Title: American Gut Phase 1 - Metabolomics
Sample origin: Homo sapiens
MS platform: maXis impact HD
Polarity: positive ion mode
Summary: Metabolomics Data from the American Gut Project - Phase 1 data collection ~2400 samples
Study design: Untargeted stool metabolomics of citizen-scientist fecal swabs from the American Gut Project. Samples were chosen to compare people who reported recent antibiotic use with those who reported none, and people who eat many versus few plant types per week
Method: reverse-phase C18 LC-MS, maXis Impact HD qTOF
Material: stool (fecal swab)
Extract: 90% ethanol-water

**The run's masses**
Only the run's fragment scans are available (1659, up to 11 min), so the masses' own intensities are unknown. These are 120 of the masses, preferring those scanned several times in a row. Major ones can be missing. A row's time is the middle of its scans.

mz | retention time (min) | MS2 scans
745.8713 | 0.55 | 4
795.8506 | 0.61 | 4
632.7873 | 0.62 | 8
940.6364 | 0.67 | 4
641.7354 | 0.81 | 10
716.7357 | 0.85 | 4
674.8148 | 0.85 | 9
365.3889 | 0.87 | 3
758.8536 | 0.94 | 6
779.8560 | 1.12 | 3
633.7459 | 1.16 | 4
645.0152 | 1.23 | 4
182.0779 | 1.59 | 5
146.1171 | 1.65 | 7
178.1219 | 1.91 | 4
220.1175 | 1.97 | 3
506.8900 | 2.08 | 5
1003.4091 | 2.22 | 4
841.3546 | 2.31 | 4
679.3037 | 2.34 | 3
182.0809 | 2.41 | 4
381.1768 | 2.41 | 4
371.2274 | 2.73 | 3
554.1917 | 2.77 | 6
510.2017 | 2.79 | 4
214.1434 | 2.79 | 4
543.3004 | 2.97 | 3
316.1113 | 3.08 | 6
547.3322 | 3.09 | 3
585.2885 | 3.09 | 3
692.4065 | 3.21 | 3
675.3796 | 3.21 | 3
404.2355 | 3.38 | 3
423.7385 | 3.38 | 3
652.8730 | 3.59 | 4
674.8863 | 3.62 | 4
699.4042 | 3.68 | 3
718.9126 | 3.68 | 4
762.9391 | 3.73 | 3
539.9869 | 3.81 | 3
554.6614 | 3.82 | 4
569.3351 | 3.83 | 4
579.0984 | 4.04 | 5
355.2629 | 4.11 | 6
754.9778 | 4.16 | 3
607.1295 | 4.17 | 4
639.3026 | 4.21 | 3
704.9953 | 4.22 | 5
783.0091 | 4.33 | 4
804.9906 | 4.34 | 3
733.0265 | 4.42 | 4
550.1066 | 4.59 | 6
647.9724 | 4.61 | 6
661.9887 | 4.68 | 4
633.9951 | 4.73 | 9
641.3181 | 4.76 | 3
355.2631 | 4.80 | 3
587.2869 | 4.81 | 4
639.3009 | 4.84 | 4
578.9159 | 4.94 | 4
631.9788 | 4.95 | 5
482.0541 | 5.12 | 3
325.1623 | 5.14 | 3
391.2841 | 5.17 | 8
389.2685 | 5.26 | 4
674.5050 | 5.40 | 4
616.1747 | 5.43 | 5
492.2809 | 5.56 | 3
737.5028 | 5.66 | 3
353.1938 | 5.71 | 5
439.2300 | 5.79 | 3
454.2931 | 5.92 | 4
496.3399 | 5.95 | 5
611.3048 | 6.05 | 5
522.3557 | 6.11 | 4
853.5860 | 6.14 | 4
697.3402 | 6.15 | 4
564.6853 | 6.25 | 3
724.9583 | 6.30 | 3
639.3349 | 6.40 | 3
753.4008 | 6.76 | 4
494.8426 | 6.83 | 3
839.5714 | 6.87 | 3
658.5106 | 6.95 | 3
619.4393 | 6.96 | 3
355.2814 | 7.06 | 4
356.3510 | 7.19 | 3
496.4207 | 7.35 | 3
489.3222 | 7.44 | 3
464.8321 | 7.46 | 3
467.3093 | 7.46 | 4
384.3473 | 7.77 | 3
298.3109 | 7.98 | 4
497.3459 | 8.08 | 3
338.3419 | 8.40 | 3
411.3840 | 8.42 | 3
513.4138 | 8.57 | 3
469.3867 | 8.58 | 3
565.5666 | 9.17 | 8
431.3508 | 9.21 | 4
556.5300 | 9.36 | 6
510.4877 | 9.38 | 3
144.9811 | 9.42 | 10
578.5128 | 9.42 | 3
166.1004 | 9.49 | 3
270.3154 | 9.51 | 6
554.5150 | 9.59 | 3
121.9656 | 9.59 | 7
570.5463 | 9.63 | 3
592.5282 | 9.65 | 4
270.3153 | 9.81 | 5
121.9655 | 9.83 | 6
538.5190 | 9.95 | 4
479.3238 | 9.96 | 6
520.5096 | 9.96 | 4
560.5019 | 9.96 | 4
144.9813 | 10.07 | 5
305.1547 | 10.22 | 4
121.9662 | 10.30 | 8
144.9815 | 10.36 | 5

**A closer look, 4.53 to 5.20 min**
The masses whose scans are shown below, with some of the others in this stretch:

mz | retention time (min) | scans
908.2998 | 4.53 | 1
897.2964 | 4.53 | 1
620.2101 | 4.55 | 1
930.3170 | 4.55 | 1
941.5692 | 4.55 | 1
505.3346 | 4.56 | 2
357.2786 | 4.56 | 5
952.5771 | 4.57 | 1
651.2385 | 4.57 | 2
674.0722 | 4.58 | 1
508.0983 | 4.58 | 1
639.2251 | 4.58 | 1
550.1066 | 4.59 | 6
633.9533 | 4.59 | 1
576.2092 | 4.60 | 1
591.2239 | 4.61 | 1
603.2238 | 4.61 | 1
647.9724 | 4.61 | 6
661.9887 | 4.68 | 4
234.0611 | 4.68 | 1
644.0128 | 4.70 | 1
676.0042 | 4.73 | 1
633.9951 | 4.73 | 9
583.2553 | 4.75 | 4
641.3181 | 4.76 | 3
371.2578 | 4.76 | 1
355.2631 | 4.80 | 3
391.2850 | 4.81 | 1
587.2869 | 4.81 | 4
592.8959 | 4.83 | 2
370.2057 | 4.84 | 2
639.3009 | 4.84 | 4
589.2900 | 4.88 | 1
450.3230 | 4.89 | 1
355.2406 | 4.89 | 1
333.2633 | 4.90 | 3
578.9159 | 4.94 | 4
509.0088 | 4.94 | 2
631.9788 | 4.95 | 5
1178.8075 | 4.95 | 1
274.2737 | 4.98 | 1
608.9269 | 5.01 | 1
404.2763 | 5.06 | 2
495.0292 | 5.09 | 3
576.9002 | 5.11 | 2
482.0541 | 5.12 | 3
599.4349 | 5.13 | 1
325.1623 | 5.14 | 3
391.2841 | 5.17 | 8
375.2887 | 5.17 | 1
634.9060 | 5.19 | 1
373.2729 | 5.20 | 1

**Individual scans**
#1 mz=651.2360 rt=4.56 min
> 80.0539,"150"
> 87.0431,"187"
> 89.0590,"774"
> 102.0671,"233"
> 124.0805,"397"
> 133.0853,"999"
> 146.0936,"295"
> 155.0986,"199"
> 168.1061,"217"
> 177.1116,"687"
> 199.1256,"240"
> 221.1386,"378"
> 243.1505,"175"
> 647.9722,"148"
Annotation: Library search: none. Formula: undetermined. Small ions: 89.0590 C4H9O2+, 87.0431 C4H7O2+.

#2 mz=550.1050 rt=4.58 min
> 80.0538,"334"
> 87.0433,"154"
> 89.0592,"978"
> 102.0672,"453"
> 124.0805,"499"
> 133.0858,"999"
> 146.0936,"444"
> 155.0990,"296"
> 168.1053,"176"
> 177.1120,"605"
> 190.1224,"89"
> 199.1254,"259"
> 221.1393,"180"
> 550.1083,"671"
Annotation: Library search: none. Formula: undetermined. Small ions: 89.0592 C4H9O2+, 87.0433 C4H7O2+.

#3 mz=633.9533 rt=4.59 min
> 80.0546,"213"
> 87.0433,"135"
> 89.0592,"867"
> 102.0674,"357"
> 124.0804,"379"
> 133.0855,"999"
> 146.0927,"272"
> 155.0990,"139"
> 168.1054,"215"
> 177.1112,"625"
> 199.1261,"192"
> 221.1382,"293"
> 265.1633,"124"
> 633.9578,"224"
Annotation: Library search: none. Formula: undetermined. Small ions: 89.0592 C4H9O2+, 87.0433 C4H7O2+.

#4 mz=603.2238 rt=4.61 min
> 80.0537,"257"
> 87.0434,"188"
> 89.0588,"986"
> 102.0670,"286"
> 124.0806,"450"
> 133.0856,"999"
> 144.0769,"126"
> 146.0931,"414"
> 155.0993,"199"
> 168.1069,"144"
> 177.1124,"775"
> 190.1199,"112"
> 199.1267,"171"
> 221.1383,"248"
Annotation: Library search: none. Formula: undetermined. Small ions: 89.0588 C4H9O2+, 87.0434 C4H7O2+.

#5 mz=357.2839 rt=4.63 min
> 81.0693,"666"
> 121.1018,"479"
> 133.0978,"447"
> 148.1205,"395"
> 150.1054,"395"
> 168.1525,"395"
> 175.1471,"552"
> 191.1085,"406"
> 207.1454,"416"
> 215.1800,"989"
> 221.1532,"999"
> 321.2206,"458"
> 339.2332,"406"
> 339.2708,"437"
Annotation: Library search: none. Ranked ion formulas (unconfirmed): C18H37N4O3+, score 0.16. Small ions: 121.1018 C9H13+, 81.0693 C6H9+.

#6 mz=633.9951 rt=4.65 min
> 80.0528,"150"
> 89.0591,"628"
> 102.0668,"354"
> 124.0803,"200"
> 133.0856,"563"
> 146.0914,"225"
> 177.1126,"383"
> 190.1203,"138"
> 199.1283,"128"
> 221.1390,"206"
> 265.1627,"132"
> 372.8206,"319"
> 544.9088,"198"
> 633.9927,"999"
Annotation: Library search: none. Formula: undetermined. Small ions: 146.0914 C5H12N3O2+, 89.0591 C4H9O2+.

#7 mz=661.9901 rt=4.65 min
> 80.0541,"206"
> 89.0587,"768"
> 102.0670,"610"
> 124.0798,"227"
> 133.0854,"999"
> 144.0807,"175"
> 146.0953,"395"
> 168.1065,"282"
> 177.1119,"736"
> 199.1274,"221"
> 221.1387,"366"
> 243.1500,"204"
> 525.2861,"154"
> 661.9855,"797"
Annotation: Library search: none. Formula: undetermined. Small ions: 146.0953 C10H12N+, 144.0807 C10H10N+, 89.0587 C4H9O2+.

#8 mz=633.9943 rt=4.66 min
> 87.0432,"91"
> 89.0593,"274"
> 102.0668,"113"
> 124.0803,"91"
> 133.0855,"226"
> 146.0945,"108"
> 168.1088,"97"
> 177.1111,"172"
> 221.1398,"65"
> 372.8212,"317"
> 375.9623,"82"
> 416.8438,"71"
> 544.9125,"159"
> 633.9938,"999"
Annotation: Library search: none. Formula: undetermined. Small ions: 89.0593 C4H9O2+, 87.0432 C4H7O2+.

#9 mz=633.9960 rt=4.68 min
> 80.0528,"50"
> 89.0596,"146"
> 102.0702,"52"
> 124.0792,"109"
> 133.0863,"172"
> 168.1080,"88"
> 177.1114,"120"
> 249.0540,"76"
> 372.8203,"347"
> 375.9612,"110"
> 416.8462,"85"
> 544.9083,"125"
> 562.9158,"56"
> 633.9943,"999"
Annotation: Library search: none. Formula: undetermined. Small ions: 133.0863 C6H13O3+, 89.0596 C4H9O2+.

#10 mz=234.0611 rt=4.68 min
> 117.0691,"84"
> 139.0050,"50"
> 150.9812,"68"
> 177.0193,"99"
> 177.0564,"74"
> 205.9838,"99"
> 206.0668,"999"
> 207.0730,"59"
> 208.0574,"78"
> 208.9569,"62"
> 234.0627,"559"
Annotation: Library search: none. Ranked ion formulas (unconfirmed): C8H12NO7+, score 0.20; C9H16NO2S2+, score 0.12. Neutral losses: CO to 206.0668.

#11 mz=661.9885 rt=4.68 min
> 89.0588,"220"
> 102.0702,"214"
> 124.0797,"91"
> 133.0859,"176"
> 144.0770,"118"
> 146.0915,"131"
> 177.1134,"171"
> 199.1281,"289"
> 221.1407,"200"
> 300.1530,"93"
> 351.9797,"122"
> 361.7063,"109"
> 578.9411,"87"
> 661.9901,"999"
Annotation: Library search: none. Formula: undetermined. Small ions: 146.0915 C5H12N3O2+, 133.0859 C6H13O3+, 89.0588 C4H9O2+.

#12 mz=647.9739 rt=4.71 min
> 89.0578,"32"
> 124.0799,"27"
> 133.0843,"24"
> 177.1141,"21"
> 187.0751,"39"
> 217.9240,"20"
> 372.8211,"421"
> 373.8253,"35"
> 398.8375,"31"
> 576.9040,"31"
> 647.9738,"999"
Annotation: Reads as inorganic or metal-containing ion. (p = 0.80)

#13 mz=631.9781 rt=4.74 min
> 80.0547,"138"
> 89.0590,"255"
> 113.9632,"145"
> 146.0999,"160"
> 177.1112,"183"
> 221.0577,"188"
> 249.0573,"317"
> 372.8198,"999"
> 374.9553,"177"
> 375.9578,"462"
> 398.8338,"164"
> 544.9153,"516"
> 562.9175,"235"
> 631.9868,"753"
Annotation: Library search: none. Formula: undetermined. Small ions: 89.0590 C4H9O2+.

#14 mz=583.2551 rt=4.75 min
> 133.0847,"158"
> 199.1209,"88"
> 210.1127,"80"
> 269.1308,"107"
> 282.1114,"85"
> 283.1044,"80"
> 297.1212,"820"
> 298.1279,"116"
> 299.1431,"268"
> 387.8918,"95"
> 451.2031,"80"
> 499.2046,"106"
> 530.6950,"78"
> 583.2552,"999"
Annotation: Likely formula C33H34N4O6 ([M+H]+, ion C33H35N4O6+). (p = 0.76)

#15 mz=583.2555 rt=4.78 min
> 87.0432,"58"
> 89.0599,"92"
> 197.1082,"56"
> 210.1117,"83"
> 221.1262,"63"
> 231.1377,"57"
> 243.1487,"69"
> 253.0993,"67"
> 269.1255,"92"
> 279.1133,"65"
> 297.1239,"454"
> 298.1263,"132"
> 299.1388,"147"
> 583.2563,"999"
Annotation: Likely formula C33H34N4O6 ([M+H]+, ion C33H35N4O6+). (p = 0.76)

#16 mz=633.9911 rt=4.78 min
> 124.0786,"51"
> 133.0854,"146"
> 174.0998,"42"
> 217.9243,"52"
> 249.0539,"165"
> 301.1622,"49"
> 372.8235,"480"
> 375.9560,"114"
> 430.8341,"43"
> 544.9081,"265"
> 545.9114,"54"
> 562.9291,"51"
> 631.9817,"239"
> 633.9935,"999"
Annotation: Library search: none. Formula: undetermined.

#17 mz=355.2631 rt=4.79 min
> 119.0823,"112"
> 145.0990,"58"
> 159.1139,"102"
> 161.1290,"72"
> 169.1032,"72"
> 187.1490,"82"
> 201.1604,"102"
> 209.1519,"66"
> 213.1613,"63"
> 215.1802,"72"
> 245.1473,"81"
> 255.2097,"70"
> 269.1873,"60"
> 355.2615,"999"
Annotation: Peaks explained: 255.2097 C19H27+, 215.1802 C16H23+. Ion formula C24H35O2+; adduct and structure open.

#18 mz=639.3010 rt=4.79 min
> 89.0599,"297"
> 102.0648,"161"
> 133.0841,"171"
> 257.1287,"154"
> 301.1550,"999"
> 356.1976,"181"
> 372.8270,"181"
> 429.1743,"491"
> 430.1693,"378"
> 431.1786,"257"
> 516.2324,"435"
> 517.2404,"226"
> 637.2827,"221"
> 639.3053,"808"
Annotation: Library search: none. Formula: undetermined. Small ions: 89.0599 C4H9O2+.

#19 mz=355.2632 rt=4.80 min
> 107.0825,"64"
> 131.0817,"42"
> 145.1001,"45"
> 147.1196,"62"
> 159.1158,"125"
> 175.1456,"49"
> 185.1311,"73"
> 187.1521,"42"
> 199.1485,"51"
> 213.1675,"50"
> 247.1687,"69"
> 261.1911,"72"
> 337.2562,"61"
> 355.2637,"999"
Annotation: Ion formula C24H35O2+; adduct and structure open.

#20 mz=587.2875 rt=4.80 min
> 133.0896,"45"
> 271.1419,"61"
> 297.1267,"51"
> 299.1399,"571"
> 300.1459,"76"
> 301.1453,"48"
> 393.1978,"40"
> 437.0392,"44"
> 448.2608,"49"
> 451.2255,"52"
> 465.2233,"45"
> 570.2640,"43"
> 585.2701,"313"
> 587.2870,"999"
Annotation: Fragment formulas: 451.2255 C31H31O3+, 299.1399 C17H19N2O3+, 297.1267 C22H17O+, 271.1419 C16H19N2O2+. Ion formula probably C33H39N4O6+. (p = 0.55)

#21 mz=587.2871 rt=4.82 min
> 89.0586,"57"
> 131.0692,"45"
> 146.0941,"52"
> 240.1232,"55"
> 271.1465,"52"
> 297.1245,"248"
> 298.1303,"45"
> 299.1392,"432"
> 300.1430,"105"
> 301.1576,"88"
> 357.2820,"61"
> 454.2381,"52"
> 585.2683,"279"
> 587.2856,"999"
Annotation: Ion formula probably C33H39N4O6+. (p = 0.53).
Possible structures for C33H38N4O6 [M+H]+ (probability): 14% CC=C1C(=Cc2[nH]c(C=c3[nH]c(=CC4=NC(=O)C(CC)=C4C)c(C)c3CCC(=O)O)c(CCC(=O)O)c2C)N=C(O)C1C; 4% C=CC1=C(C)C(Cc2[nH]c(C=c3[nH]c(=CC4=NC(=O)C(C)C4=CC)c(C)c3CCC(=O)O)c(CCC(=O)O)c2C)NC1=O; 82% none of these

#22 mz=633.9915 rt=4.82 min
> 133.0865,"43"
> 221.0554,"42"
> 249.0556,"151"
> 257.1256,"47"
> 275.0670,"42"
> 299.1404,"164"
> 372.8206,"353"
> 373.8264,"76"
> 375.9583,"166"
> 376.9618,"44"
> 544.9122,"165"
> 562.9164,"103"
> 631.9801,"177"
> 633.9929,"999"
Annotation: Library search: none. Formula: undetermined. Small ions: 133.0865 C6H13O3+.

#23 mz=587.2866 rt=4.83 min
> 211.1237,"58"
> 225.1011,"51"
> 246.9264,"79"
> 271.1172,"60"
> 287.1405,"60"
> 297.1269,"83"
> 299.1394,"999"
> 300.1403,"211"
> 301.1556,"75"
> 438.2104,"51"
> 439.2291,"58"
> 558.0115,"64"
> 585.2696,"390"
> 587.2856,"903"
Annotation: Assigned product ions: 301.1556 C17H21N2O3+, 299.1394 C17H19N2O3+, 297.1269 C22H17O+, 211.1237 C14H15N2+. Ion formula probably C33H39N4O6+. (p = 0.80)

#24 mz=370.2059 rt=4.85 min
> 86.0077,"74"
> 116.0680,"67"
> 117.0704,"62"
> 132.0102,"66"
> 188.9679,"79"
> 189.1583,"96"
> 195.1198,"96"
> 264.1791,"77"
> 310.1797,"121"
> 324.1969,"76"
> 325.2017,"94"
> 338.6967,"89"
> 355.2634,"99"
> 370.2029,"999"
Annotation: Ion formula probably C19H32NO4S+. This scan alone may not settle the call.

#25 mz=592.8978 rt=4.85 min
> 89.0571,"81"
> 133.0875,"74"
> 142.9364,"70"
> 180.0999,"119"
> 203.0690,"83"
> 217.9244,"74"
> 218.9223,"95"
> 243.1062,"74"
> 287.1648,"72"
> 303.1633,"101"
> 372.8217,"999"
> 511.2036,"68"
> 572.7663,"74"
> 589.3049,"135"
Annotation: Reads as inorganic or metal-containing ion. This scan alone may not settle the call. (p = 0.78)

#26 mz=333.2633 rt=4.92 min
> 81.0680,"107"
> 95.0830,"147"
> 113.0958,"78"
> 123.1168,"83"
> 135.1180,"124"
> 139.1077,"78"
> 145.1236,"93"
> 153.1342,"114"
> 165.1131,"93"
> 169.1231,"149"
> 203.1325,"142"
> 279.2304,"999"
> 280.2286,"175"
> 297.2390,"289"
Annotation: Assigned ions: 279.2304 C18H31O2+, 123.1168 C9H15+. Ion formula probably C18H37O5+.

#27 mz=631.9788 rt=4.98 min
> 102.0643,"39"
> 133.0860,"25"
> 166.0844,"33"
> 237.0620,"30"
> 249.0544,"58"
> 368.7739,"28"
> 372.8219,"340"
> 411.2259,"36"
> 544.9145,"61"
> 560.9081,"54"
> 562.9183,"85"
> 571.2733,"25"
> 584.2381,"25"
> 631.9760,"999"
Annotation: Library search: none. Formula: undetermined. Small ions: 133.0860 C6H13O3+.

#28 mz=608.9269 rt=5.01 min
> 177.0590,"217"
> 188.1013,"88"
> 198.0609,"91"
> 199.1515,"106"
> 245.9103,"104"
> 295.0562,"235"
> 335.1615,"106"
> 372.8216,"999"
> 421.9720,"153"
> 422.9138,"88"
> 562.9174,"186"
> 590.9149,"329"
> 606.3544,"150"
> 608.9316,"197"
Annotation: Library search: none. Formula: undetermined. Neutral losses: H2O to 590.9149.

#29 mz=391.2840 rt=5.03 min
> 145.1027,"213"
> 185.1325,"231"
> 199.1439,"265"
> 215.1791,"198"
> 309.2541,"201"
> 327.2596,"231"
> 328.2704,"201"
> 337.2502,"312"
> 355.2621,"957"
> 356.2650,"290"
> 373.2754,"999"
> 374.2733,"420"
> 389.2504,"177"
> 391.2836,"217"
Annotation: Ion formula C24H39O4+; adduct and structure open.

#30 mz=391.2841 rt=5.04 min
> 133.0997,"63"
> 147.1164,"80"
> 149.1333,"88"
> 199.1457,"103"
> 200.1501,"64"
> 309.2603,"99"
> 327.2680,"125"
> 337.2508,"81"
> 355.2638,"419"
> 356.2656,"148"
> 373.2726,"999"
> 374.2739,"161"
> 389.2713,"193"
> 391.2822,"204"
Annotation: Peaks explained: 373.2726 C24H37O3+, 355.2638 C24H35O2+, 337.2508 C24H33O+, 327.2680 C23H35O+. Likely formula C24H38O4 ([M+H]+, ion C24H39O4+). (p = 0.81).
Possible structures for C24H38O4 [M+H]+ (probability): 10% 3a,7k-chenodeoxy-cholic-acid, CC(CCC(=O)O)C1CCC2C3C(=O)CC4CC(O)CCC4(C)C3CCC12C; 8% 3beta-Hydroxy-11-oxo-5beta-cholan-24-oic Acid, CC(CCC(=O)O)C1CCC2C3CCC4CC(O)CCC4(C)C3C(=O)CC12C; 4% CC(CCC(=O)O)C1CCC2C3CC(=O)C4CC(O)CCC4(C)C3CCC12C; 78% none of these

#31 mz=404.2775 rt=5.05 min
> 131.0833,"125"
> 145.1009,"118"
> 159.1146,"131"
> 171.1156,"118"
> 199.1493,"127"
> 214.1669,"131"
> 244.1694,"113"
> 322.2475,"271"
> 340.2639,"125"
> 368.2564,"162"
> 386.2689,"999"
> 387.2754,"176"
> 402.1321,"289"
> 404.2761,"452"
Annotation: Ion formula probably C24H38NO4+. This scan alone may not settle the call. (p = 0.81)

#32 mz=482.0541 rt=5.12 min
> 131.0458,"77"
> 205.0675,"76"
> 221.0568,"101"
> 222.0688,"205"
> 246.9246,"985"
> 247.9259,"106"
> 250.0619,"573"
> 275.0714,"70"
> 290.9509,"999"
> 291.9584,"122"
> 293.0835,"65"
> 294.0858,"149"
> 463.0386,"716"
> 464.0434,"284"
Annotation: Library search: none. Ranked ion formulas (unconfirmed): C18H21NNaO9S2+, score 0.31.

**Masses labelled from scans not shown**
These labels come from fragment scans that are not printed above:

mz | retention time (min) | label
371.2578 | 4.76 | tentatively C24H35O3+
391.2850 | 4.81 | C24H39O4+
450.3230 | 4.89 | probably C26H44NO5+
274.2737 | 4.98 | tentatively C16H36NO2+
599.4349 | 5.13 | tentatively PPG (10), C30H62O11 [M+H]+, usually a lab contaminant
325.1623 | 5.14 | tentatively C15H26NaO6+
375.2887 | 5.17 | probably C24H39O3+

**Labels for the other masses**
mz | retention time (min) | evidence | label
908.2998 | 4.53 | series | likely an ethoxylated polymer, one of a series 44.026 Da apart in neutral mass
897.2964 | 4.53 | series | likely an ethoxylated polymer, one of a series 44.026 Da apart in neutral mass
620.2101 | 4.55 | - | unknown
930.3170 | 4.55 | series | likely an ethoxylated polymer, one of a series 44.026 Da apart in neutral mass
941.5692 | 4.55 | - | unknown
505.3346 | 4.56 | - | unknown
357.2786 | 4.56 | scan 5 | unknown
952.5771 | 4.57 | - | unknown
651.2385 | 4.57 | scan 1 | unknown
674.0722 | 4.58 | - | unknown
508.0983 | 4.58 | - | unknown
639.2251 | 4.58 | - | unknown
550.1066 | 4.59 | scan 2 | unknown
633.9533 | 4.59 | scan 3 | unknown
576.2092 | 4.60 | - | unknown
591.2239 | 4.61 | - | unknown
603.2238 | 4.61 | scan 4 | unknown
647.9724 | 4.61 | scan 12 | probably an inorganic or metal-containing ion
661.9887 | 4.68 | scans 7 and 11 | unknown
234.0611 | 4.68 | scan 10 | unknown
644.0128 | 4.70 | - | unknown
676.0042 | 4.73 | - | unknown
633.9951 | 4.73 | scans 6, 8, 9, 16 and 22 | unknown
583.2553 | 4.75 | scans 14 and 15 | probably C33H34N4O6 [M+H]+
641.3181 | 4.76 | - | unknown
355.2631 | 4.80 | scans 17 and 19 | probably C24H35O2+
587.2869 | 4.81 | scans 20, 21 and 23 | tentatively C33H39N4O6+
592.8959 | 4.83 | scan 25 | probably an inorganic or metal-containing ion
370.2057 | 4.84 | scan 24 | tentatively C19H32NO4S+
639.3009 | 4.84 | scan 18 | unknown
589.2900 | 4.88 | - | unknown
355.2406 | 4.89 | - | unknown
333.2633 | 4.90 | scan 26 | tentatively C18H37O5+
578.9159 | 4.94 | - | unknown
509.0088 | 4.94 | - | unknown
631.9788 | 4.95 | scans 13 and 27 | unknown
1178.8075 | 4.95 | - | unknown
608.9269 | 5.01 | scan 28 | unknown
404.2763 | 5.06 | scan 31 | tentatively C24H38NO4+
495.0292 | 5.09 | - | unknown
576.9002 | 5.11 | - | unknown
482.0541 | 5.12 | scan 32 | unknown
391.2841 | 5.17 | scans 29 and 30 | probably C24H38O4 [M+H]+
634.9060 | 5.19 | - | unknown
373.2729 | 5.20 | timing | probably [M+H-H2O]+ of the molecule that gives 391.2841 (C24H38O4)

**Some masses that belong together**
- At 5.17 min, 2 masses probably come from one molecule, C24H38O4: 391.2841 [M+H]+ and 373.2729 [M+H-H2O]+.